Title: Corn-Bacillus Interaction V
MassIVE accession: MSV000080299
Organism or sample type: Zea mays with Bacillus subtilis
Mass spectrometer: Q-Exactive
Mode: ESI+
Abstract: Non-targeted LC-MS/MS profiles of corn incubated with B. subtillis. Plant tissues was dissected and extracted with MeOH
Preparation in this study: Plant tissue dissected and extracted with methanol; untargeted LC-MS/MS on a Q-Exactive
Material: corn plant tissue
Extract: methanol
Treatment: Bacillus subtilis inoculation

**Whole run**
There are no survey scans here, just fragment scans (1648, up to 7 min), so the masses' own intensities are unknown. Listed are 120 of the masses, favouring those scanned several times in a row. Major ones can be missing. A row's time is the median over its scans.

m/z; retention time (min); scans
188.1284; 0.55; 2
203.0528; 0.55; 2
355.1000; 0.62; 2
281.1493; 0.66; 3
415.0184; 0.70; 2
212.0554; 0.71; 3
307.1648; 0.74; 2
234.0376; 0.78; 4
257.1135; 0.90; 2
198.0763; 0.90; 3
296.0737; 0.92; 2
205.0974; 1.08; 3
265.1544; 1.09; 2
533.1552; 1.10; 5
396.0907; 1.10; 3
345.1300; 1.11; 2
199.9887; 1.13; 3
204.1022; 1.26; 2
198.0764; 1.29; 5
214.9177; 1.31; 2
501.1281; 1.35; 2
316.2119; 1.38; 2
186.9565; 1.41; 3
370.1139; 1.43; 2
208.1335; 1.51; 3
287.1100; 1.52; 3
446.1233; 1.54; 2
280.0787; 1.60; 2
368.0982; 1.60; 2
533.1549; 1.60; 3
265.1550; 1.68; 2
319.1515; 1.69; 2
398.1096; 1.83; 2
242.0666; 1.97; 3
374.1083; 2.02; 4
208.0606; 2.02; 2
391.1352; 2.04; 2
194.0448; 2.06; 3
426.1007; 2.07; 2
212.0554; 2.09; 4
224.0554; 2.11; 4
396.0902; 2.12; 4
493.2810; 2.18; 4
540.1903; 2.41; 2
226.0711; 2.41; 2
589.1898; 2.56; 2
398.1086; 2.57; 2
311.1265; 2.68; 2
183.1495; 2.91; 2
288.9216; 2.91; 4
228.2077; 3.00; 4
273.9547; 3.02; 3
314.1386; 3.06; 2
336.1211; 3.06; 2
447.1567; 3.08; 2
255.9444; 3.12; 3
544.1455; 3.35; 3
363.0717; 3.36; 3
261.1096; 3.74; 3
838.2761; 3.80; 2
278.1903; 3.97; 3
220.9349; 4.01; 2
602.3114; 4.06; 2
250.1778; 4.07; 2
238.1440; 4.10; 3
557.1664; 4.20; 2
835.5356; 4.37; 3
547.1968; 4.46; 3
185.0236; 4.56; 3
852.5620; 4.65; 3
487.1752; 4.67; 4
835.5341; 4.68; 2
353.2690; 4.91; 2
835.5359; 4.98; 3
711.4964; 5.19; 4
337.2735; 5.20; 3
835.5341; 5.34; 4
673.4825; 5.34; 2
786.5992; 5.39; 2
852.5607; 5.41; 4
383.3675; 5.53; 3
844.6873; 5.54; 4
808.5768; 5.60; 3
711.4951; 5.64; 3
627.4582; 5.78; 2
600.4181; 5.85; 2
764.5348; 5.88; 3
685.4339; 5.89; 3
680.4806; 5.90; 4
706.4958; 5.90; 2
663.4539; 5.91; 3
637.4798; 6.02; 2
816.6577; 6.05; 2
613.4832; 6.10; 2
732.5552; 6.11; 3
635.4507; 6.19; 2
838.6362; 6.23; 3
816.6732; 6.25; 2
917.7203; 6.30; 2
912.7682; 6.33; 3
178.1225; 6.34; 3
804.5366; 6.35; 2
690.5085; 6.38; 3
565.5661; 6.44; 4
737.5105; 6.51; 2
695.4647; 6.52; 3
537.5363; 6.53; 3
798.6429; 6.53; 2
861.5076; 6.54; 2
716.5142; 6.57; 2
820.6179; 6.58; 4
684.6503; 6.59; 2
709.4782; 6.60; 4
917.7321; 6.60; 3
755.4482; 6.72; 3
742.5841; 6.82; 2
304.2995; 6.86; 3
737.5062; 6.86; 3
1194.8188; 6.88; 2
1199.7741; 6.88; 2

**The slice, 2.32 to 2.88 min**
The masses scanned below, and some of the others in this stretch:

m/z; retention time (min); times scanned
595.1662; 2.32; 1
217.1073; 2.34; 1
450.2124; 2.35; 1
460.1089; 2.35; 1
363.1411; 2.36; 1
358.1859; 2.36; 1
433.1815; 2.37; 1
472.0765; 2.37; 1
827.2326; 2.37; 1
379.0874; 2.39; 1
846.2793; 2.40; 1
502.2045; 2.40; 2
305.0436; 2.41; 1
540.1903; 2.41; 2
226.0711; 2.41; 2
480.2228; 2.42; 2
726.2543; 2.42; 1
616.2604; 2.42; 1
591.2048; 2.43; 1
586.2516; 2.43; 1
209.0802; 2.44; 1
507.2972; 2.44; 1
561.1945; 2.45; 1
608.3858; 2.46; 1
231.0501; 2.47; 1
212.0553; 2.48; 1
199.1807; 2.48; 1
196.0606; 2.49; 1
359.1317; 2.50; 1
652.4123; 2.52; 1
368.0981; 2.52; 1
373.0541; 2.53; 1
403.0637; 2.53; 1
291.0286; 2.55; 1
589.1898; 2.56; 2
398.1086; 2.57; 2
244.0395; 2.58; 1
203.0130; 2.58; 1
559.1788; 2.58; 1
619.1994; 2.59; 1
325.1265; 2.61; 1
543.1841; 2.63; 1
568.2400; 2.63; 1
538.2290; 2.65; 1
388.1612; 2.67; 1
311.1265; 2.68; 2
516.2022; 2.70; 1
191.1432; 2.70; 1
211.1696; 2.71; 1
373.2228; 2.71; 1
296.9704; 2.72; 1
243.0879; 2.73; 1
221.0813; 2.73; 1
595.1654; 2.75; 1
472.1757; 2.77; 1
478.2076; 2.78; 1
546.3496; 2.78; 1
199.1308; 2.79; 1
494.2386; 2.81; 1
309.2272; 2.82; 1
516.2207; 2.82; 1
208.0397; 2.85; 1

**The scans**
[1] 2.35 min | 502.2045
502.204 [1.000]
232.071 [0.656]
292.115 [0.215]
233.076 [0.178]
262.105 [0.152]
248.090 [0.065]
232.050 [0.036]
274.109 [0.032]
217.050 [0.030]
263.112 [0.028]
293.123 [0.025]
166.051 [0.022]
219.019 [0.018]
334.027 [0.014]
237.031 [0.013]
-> C24H33NNaO9+; most likely C24H33NO9 as [M+Na]+. No structure assigned.
Peak assignments:
217.050 C12H9O4+
232.071 C11H13NaO4+•
248.090 C11H15NNaO4+
262.105 C12H17NNaO4+
263.112 C11H19O7+
292.115 C13H19NNaO5+
502.204 C24H33NNaO9+ precursor
Chance of each structure for C24H33NO9 [M+Na]+:
20% COc1cc(C(NCCO)C(CO)Oc2c(OC)cc(C=CCO)cc2OC)cc(OC)c1O (in silico)
80% other

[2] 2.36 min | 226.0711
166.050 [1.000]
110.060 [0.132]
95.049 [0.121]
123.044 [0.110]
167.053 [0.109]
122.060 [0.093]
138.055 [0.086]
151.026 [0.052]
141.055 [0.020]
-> Ion formula C10H12NO5+; adduct and structure open.
Peak assignments:
95.049 C6H7O+ (loss of C4H5NO4)
110.060 C6H8NO+ (loss of C4H4O4)
122.060 C7H8NO+ (loss of C3H4O4)
123.044 C7H7O2+ (loss of C3H5NO3)
138.055 C7H8NO2+ (loss of C3H4O3)
166.050 C8H8NO3+ (loss of C2H4O2)

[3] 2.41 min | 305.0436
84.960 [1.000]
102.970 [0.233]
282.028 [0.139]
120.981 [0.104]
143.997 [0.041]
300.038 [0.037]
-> Reads as inorganic or metal-containing ion.

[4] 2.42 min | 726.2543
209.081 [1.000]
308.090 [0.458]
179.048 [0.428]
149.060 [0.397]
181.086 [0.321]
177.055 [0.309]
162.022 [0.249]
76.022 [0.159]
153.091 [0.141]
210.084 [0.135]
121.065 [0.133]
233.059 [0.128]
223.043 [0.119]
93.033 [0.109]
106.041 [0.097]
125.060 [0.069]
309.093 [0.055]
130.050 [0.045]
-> Tentative composition C32H44N3O14S+. Likely class: Carboxylic acids and derivatives.
Peak assignments:
76.022 C2H6NS+
93.033 C6H5O+
121.065 C8H9O+
125.060 C7H9O2+
130.050 C5H8NO3+
149.060 C9H9O2+
153.091 C9H13O2+
162.022 C5H8NO3S+
177.055 C10H9O3+
181.086 C10H13O3+
209.081 C11H13O4+
223.043 C11H11O3S+
308.090 C10H18N3O6S+
Chance of each structure for C32H43N3O14S [M+H]+:
12% COc1cc(C(SCC(NC(=O)CCC(N)C(=O)O)C(=O)NCC(=O)O)C(CO)Oc2c(OC)cc(C=CCO)cc2OC)cc(OC)c1O (in silico)
88% other

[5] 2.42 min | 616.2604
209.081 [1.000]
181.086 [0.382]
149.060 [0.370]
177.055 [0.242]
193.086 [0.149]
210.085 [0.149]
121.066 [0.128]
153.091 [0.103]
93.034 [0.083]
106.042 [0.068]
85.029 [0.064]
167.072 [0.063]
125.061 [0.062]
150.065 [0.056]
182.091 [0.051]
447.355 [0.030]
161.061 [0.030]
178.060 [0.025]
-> Tentatively COc1cc(C(O)C(COC2OC(CO)C(O)C(O)C2O)Oc2c(OC)cc(C=CCO)cc2OC)cc(OC)c1O or a related isomer (C28H38O14, [M+NH4]+).
Peak assignments:
85.029 C4H5O2+
93.034 C6H5O+
149.060 C9H9O2+
153.091 C9H13O2+
177.055 C10H9O3+
181.086 C10H13O3+
193.086 C11H13O3+
209.081 C11H13O4+
Chance of each structure for C28H38O14 [M+NH4]+:
7% COc1cc(C(O)C(COC2OC(CO)C(O)C(O)C2O)Oc2c(OC)cc(C=CCO)cc2OC)cc(OC)c1O
4% COc1cc(C=CCO)cc(OC)c1OC(CO)C(O)c1cc(OC)c(OC2OC(CO)C(O)C(O)C2O)c(OC)c1
3% COc1cc(C(O)C(COC2C(O)OC(CO)C(O)C2O)Oc2c(OC)cc(C=CCO)cc2OC)cc(OC)c1O
86% other

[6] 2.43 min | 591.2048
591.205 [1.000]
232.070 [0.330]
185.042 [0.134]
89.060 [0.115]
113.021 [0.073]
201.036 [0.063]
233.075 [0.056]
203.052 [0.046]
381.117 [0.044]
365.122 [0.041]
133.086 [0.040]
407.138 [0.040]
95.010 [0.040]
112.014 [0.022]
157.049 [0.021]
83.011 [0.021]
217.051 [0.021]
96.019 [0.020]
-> C27H36NaO13+; most likely C27H36O13 as [M+Na]+. No structure assigned.
Peak assignments:
83.011 C2H4NaO2+
89.060 C4H9O2+
95.010 C3H4NaO2+
113.021 C3H6NaO3+
133.086 C6H13O3+
157.049 C7H9O4+
185.042 C6H10NaO5+
201.036 C6H10NaO6+
203.052 C6H12NaO6+
217.051 C12H9O4+
232.070 C11H13NaO4+•
591.205 C27H36NaO13+ precursor
Chance of each structure for C27H36O13 [M+Na]+:
6% Citrusin B, COc1cc(C(O)C(CO)Oc2c(OC)cc(C=CCO)cc2OC)ccc1OC1OC(CO)C(O)C(O)C1O
5% COc1cc(C(O)C(COC2OC(CO)C(O)C(O)C2O)Oc2c(OC)cc(C=CCO)cc2OC)ccc1O
5% Guaiacylglycerol beta-sinapyl ether 7-O-glucoside, COc1cc(C(OC2OC(CO)C(O)C(O)C2O)C(CO)Oc2c(OC)cc(C=CCO)cc2OC)ccc1O
84% other

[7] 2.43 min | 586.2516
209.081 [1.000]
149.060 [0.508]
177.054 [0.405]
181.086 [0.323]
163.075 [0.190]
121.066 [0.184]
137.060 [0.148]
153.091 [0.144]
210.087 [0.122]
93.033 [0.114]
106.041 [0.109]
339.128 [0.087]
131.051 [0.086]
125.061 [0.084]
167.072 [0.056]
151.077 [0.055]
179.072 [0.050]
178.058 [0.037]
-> Appears at about the same time as scan 6, and together they fit one molecule, C27H36O13, as [M+Na]+ there and [M+NH4]+ here. Tentatively Citrusin B, COc1cc(C(O)C(CO)Oc2c(OC)cc(C=CCO)cc2OC)ccc1OC1OC(CO)C(O)C(O)C1O or a related isomer (C27H36O13, [M+NH4]+).
Peak assignments:
93.033 C6H5O+
106.041 C7H6O+•
137.060 C8H9O2+
149.060 C9H9O2+
153.091 C9H13O2+
163.075 C10H11O2+
177.054 C10H9O3+
181.086 C10H13O3+
209.081 C11H13O4+
339.128 C13H23O10+
Chance of each structure for C27H36O13 [M+NH4]+:
29% Citrusin B, COc1cc(C(O)C(CO)Oc2c(OC)cc(C=CCO)cc2OC)ccc1OC1OC(CO)C(O)C(O)C1O
11% Guaiacylglycerol beta-sinapyl ether 7-O-glucoside, COc1cc(C(OC2OC(CO)C(O)C(O)C2O)C(CO)Oc2c(OC)cc(C=CCO)cc2OC)ccc1O
3% COc1cc(C(O)C(CO)Oc2c(OC)cc(C=CCOC3OC(CO)C(O)C(O)C3O)cc2OC)ccc1O
57% other

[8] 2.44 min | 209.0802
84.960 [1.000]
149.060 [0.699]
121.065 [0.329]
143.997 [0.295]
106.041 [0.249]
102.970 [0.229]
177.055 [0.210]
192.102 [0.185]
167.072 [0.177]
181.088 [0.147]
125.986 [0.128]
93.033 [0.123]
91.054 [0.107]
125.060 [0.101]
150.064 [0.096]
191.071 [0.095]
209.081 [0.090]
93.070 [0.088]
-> Ion formula C11H13O4+; adduct and structure open.

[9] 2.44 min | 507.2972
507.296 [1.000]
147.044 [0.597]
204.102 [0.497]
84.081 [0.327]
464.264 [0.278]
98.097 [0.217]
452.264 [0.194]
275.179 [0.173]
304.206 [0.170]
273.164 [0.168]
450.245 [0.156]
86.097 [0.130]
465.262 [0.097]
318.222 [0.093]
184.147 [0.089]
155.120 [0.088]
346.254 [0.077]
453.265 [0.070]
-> C29H39N4O4+; most likely C29H38N4O4 as [M+H]+. No structure assigned.
Peak assignments:
84.081 C5H10N+
86.097 C5H12N+
98.097 C6H12N+
147.044 C9H7O2+
204.102 C12H14NO2+
273.164 C21H21+
275.179 C21H23+
304.206 C22H26N+
318.222 C23H28N+ (loss of C6H11N3O4)
346.254 C25H32N+ (loss of C4H7N3O4)
465.262 C27H35N3O4+•
507.296 C29H39N4O4+ precursor

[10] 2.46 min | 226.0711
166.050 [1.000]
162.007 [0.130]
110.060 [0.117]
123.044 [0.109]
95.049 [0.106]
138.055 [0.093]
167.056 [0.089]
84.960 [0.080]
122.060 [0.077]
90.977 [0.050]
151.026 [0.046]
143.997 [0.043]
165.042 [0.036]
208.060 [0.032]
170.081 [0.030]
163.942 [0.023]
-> Tentatively HDMBOA, COc1ccc2c(c1)OC(O)C(=O)N2OC (C10H11NO5, [M+H]+).
Peak assignments:
95.049 C6H7O+ (loss of C4H5NO4)
110.060 C6H8NO+ (loss of C4H4O4)
122.060 C7H8NO+ (loss of C3H4O4)
123.044 C7H7O2+ (loss of C3H5NO3)
138.055 C7H8NO2+ (loss of C3H4O3)
166.050 C8H8NO3+ (loss of C2H4O2)
Chance of each structure for C10H11NO5 [M+H]+:
64% HDMBOA, COc1ccc2c(c1)OC(O)C(=O)N2OC
4% 4-hydroxy-2,7-dimethoxy-1,4-benzoxazin-3-one, COc1ccc2c(c1)OC(OC)C(=O)N2O
3% COC(=O)C(=O)Nc1cc(OC)ccc1O (in silico)
29% other

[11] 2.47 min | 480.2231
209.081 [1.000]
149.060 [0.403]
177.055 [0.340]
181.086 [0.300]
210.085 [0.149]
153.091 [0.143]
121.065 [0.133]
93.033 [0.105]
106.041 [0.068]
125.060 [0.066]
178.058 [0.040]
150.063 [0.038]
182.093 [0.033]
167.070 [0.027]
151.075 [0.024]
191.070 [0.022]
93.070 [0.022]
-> Comes out with scan 1, and the two masses fit one molecule, C24H33NO9, as [M+Na]+ there and [M+H]+ here. That would make the ion C24H34NO9+.
Peak assignments:
93.033 C6H5O+
121.065 C8H9O+
125.060 C7H9O2+
149.060 C9H9O2+
153.091 C9H13O2+
177.055 C10H9O3+
181.086 C10H13O3+
209.081 C11H13O4+

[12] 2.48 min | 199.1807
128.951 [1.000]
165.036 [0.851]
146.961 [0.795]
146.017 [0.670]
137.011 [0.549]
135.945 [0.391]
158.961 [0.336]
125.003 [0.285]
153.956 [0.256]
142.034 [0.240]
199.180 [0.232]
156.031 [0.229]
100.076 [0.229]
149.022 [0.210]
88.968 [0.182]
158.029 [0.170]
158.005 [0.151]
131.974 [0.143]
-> Tentative composition C11H23N2O+. This spectrum alone may not be enough to confirm it. Some main peaks are unassigned, so the spectrum may be mixed.

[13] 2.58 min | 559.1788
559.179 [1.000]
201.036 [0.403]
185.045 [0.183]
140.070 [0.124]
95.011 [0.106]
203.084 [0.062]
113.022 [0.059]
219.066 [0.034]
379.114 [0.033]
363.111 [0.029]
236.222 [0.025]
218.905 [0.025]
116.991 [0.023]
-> Tentative composition C26H32NaO12+.
Peak assignments:
95.011 C3H4NaO2+
113.022 C3H6NaO3+
185.045 C8H9O5+
201.036 C6H10NaO6+
219.066 C12H11O4+
379.114 C20H20NaO6+ (loss of C6H12O6)
559.179 C26H32NaO12+ precursor
Chance of each structure for C26H32O12 [M+Na]+:
8% 1-Hydroxypinoresinol 1-O-glucoside, COc1cc(C2OCC3(OC4OC(CO)C(O)C(O)C4O)C(c4ccc(O)c(OC)c4)OCC23)ccc1O
8% COc1cc(C(=O)C(CO)Oc2ccc(C=CCOC3OC(CO)C(O)C(O)C3O)cc2OC)ccc1O (in silico)
84% other

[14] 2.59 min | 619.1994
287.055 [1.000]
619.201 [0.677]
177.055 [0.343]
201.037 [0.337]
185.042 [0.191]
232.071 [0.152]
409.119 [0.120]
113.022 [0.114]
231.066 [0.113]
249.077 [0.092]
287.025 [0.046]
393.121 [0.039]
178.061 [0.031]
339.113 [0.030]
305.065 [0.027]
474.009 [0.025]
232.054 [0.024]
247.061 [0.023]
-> C28H36NaO14+; most likely C28H36O14 as [M+Na]+. No structure assigned.
Peak assignments:
177.055 C10H9O3+
185.042 C6H10NaO5+
201.037 C6H10NaO6+
231.066 C13H11O4+
232.071 C11H13NaO4+•
249.077 C13H13O5+
287.025 C7H11O12+
287.055 C15H11O6+
619.201 C28H36NaO14+ precursor
Chance of each structure for C28H36O14 [M+Na]+:
7% COc1cc(C(O)C(COC2OC(CO)C(O)C(O)C2O)Oc2c(OC)cc(C=CCO)cc2OC)cc2c1OCO2 (in silico)
3% COc1cc(C=CCO)cc(OC)c1OC(CO)C(=O)c1cc(OC)c(OC2OC(CO)C(O)C(O)C2O)c(OC)c1 (in silico)
90% other

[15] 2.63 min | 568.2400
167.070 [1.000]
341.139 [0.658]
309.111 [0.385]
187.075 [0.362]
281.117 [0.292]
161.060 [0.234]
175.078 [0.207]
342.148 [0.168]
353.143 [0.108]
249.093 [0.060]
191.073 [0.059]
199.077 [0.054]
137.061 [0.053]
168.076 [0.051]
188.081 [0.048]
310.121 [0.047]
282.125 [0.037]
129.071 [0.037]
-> C27H38NO12+; most likely C27H34O12 as [M+NH4]+. No structure assigned. Likely class: 2-arylbenzofuran flavonoids.
Peak assignments:
161.060 C10H9O2+
167.070 C9H11O3+
187.075 C12H11O2+
281.117 C18H17O3+
309.111 C19H17O4+
341.139 C20H21O5+
342.148 C20H22O5+•
353.143 C14H25O10+
Chance of each structure for C27H34O12 [M+NH4]+:
13% COc1cc(C2Oc3c(OC)cc(C=CCOC4OC(CO)C(O)C(O)C4O)cc3C2CO)cc(OC)c1O (in silico)
7% Scorzonoside, COc1cc(C2Oc3c(OC)cc(C=CCO)cc3C2CO)cc(OC)c1OC1OC(CO)C(O)C(O)C1O
80% other

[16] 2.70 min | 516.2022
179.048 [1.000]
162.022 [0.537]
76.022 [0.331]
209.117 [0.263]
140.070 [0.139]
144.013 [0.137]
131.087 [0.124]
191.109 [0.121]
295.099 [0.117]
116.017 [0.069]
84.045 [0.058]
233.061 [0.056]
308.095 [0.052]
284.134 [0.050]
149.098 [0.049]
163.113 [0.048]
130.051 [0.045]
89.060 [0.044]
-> C22H34N3O9S+; most likely C22H33N3O9S as [M+H]+. No structure assigned. Likely class: Carboxylic acids and derivatives.
Peak assignments:
76.022 C2H6NS+
84.045 C4H6NO+
89.060 C4H9O2+
116.017 C4H6NOS+
140.070 C7H10NO2+
162.022 C5H8NO3S+
163.113 C11H15O+
209.117 C12H17O3+
233.061 C4H13N2O9+
284.134 C10H22NO8+
308.095 C15H18NO4S+
Chance of each structure for C22H33N3O9S [M+H]+:
6% CCC=CCC1C(=O)CC(SCC(NC(=O)CCC(N)C(=O)O)C(=O)NCC(=O)O)C1CC(=O)O (in silico)
4% CCC=CC(SCC(NC(=O)CCC(N)C(=O)O)C(=O)NCC(=O)O)C1C(=O)CCC1CC(=O)O (in silico)
90% other

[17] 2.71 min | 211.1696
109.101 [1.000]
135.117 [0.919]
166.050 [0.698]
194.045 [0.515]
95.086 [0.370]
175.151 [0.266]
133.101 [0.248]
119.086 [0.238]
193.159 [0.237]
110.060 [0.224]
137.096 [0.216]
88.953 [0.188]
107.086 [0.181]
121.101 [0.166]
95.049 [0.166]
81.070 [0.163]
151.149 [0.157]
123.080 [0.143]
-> C13H23O2+; most likely C13H22O2 as [M+H]+. No structure assigned.
Peak assignments:
81.070 C6H9+ (loss of C7H14O2)
95.049 C6H7O+ (loss of C7H16O)
95.086 C7H11+ (loss of C6H12O2)
107.086 C8H11+ (loss of C5H12O2)
109.101 C8H13+ (loss of C5H10O2)
121.101 C9H13+ (loss of C4H10O2)
123.080 C8H11O+ (loss of C5H12O)
133.101 C10H13+
135.117 C10H15+ (loss of C3H8O2)
137.096 C9H13O+ (loss of C4H10O)
151.149 C11H19+ (loss of C2H4O2)
193.159 C13H21O+ (loss of H2O)

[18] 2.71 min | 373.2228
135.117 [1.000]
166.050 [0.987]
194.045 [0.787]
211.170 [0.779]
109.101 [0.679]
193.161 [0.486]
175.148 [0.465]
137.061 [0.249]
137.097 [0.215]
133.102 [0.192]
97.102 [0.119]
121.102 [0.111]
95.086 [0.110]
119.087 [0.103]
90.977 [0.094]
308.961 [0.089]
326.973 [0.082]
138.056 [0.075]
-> Tentative composition C19H33O7+.
Peak assignments:
95.086 C7H11+
97.102 C7H13+
109.101 C8H13+
121.102 C9H13+
133.102 C10H13+
135.117 C10H15+
175.148 C13H19+ (loss of C6H14O7)
211.170 C13H23O2+ (loss of C6H10O5)

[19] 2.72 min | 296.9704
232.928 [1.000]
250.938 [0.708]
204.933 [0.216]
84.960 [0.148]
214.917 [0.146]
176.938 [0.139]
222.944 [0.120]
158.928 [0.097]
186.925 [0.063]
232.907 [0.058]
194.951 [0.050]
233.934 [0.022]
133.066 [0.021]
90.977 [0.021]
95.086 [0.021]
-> Reads as inorganic or metal-containing ion.

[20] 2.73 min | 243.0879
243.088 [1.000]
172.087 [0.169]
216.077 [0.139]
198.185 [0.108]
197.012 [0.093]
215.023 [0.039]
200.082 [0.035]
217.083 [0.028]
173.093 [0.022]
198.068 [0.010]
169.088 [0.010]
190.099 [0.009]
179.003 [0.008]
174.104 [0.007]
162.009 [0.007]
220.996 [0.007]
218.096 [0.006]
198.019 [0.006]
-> Likely lumichrome, Cc1cc2nc3[nH]c(=O)[nH]c(=O)c3nc2cc1C (C12H10N4O2, [M+H]+). Likely class: Pteridines and derivatives.
Peak assignments:
172.087 C10H10N3+ (loss of C2HNO2)
200.082 C11H10N3O+ (loss of HNCO)
216.077 C11H10N3O2+ (loss of HCN)
243.088 C12H11N4O2+ precursor
Chance of each structure for C12H10N4O2 [M+H]+:
88% lumichrome, Cc1cc2nc3[nH]c(=O)[nH]c(=O)c3nc2cc1C
12% other

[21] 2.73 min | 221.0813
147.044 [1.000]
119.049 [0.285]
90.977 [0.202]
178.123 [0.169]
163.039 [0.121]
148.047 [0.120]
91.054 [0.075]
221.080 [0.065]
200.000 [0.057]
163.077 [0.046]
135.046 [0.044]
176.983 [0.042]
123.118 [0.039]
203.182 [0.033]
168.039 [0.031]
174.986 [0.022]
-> Tentative composition C12H13O4+. Possibly formed in the source.
Peak assignments:
91.054 C7H7+ (loss of C5H6O4)
119.049 C8H7O+ (loss of C4H6O3)
147.044 C9H7O2+ (loss of C3H6O2)
163.039 C9H7O3+ (loss of C3H6O)
221.080 C12H13O4+ precursor

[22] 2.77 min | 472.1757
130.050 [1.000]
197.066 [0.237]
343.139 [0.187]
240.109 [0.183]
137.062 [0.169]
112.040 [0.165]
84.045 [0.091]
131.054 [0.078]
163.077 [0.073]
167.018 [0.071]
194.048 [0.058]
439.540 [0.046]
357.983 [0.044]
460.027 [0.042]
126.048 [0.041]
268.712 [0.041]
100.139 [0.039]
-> Tentative composition C20H30N3O8S+.
Peak assignments:
84.045 C4H6NO+
130.050 C5H8NO3+
194.048 C6H12NO4S+
197.066 C6H13O7+
240.109 C8H18NO7+
343.139 C16H23O8+ (loss of C4H7N3S)

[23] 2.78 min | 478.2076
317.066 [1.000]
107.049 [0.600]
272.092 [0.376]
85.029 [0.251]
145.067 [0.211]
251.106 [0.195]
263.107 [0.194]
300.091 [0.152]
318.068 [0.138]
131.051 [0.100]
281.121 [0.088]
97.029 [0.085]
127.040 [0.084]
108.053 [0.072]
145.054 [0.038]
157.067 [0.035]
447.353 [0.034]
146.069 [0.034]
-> Fragments with one fitting formula: 107.049 C7H7O+, 85.029 C4H5O2+.

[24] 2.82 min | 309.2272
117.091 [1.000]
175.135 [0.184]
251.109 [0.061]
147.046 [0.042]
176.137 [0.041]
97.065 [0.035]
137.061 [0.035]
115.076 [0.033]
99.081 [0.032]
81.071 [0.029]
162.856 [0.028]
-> C15H33O6+; most likely C15H32O6 as [M+H]+. No structure assigned. Likely class: Organooxygen compounds. This scan alone may not settle the call.
Peak assignments:
117.091 C6H13O2+ (loss of C9H20O4)
Chance of each structure for C15H32O6 [M+H]+:
20% PPG (5), CC(O)COC(C)COC(C)COC(C)COC(C)CO
7% OCCCOCCCOCCCOCCCOCCCO
3% CC(O)COCC(C)OC(C)COCC(C)OC(C)CO
70% other

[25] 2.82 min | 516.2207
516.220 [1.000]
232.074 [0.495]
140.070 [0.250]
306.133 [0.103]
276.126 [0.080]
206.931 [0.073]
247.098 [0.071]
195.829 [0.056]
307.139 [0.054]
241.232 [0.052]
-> Tentatively COc1cc(C(NCCO)C(CO)Oc2c(OC)cc(C=CCO)cc2OC)cc(OC)c1OC or a related isomer (C25H35NO9, [M+Na]+). This scan alone may not settle the call.
Peak assignments:
140.070 C7H10NO2+
232.074 C14H11NNaO+
247.098 C15H14NNaO+•
306.133 C16H20NO5+
307.139 C13H23O8+
516.220 C25H35NNaO9+ precursor
Chance of each structure for C25H35NO9 [M+Na]+:
35% COc1cc(C(NCCO)C(CO)Oc2c(OC)cc(C=CCO)cc2OC)cc(OC)c1OC
4% COc1cc(C(C(CO)Oc2c(OC)cc(C=CCO)cc2OC)N(C)CCO)cc(OC)c1O (in silico)
61% other

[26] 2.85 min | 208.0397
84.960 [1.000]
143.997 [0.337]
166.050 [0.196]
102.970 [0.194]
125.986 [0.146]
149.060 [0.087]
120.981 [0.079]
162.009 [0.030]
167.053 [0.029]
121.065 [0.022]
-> Likely calcium adduct ion: CaC7H10N3O2+. This scan alone may not settle the call.

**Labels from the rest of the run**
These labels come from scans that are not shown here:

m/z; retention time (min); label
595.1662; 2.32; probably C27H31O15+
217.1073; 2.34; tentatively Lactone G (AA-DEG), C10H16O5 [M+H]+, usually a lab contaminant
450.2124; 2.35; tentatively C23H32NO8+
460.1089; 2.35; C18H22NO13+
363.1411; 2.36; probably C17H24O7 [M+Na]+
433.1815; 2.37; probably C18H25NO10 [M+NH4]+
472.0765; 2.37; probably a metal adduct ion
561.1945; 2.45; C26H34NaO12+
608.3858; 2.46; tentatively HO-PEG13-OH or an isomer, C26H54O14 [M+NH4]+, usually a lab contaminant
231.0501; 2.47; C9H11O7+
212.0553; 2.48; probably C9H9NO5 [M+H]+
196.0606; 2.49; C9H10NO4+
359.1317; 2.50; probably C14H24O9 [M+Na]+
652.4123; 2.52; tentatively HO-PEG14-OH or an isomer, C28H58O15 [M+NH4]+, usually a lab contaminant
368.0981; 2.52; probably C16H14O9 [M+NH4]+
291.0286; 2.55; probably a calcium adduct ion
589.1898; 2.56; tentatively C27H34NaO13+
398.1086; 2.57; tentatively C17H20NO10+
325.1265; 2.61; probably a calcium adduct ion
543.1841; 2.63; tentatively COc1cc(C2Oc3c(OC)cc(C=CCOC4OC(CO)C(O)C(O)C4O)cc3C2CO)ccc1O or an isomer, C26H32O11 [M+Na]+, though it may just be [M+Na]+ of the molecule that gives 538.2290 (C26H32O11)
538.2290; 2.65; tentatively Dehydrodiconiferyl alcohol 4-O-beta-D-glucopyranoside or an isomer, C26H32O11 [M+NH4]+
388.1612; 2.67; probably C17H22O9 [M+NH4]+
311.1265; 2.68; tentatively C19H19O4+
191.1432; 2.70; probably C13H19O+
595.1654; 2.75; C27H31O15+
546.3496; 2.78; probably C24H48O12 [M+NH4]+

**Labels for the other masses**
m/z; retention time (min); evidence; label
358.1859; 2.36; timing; probably [M+NH4]+ of the molecule that gives 363.1411 (C17H24O7)
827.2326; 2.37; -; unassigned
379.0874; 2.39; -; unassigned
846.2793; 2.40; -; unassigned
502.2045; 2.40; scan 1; probably C24H33NO9 [M+Na]+
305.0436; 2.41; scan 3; probably an inorganic or metal-containing ion
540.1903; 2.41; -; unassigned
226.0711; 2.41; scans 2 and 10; tentatively HDMBOA, C10H11NO5 [M+H]+
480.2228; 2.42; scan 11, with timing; probably [M+H]+ of the molecule that gives 502.2045 (C24H33NO9)
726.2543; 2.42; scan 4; tentatively C32H44N3O14S+
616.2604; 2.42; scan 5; tentatively COc1cc(C(O)C(COC2OC(CO)C(O)C(O)C2O)Oc2c(OC)cc(C=CCO)cc2OC)cc(OC)c1O or an isomer, C28H38O14 [M+NH4]+
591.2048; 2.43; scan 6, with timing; probably [M+Na]+ of the molecule that gives 586.2516 (tentatively Citrusin B or an isomer)
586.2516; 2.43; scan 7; tentatively Citrusin B or an isomer, C27H36O13 [M+NH4]+
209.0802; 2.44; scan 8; probably C11H13O4+
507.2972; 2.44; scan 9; probably C29H38N4O4 [M+H]+
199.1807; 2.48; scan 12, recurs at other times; tentatively C11H23N2O+ (the spectrum may be mixed) (perhaps background, or a peak's tail)
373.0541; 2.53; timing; probably [M+Na]+ of the molecule that gives 368.0981 (C16H14O9)
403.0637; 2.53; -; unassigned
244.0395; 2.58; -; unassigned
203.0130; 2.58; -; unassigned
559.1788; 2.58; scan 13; tentatively C26H32NaO12+
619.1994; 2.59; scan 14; probably C28H36O14 [M+Na]+
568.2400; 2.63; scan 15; probably C27H34O12 [M+NH4]+
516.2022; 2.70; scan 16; probably C22H33N3O9S [M+H]+
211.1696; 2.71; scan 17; probably C13H22O2 [M+H]+
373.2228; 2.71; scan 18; tentatively C19H33O7+
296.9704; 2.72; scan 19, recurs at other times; probably an inorganic or metal-containing ion (perhaps background, or a peak's tail)
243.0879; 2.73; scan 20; likely lumichrome, C12H10N4O2 [M+H]+
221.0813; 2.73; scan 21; tentatively C12H13O4+
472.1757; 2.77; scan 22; tentatively C20H30N3O8S+
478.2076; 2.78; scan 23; unassigned
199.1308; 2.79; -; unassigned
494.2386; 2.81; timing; probably [M+H]+ of the molecule that gives 516.2207 (C25H35NO9)
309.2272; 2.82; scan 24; probably C15H32O6 [M+H]+
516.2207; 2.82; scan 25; tentatively COc1cc(C(NCCO)C(CO)Oc2c(OC)cc(C=CCO)cc2OC)cc(OC)c1OC or an isomer, C25H35NO9 [M+Na]+
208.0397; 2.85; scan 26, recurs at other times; probably a calcium adduct ion (perhaps background, or a peak's tail)

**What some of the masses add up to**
- At 2.36 min, 2 masses probably come from one molecule, C17H24O7: 363.1411 [M+Na]+ and 358.1859 [M+NH4]+.
- At 2.40 min, 2 masses probably come from one molecule, C24H33NO9: 502.2045 [M+Na]+ and 480.2228 [M+H]+.
- At 2.43 min, 2 masses probably come from one molecule, tentatively Citrusin B or an isomer (C27H36O13): 586.2516 [M+NH4]+ and 591.2048 [M+Na]+.
- At 2.52 min, 2 masses probably come from one molecule, C16H14O9: 368.0981 [M+NH4]+ and 373.0541 [M+Na]+.
- At 2.82 min, 2 masses probably come from one molecule, tentatively COc1cc(C(NCCO)C(CO)Oc2c(OC)cc(C=CCO)cc2OC)cc(OC)c1OC or an isomer (C25H35NO9): 516.2207 [M+Na]+ and 494.2386 [M+H]+.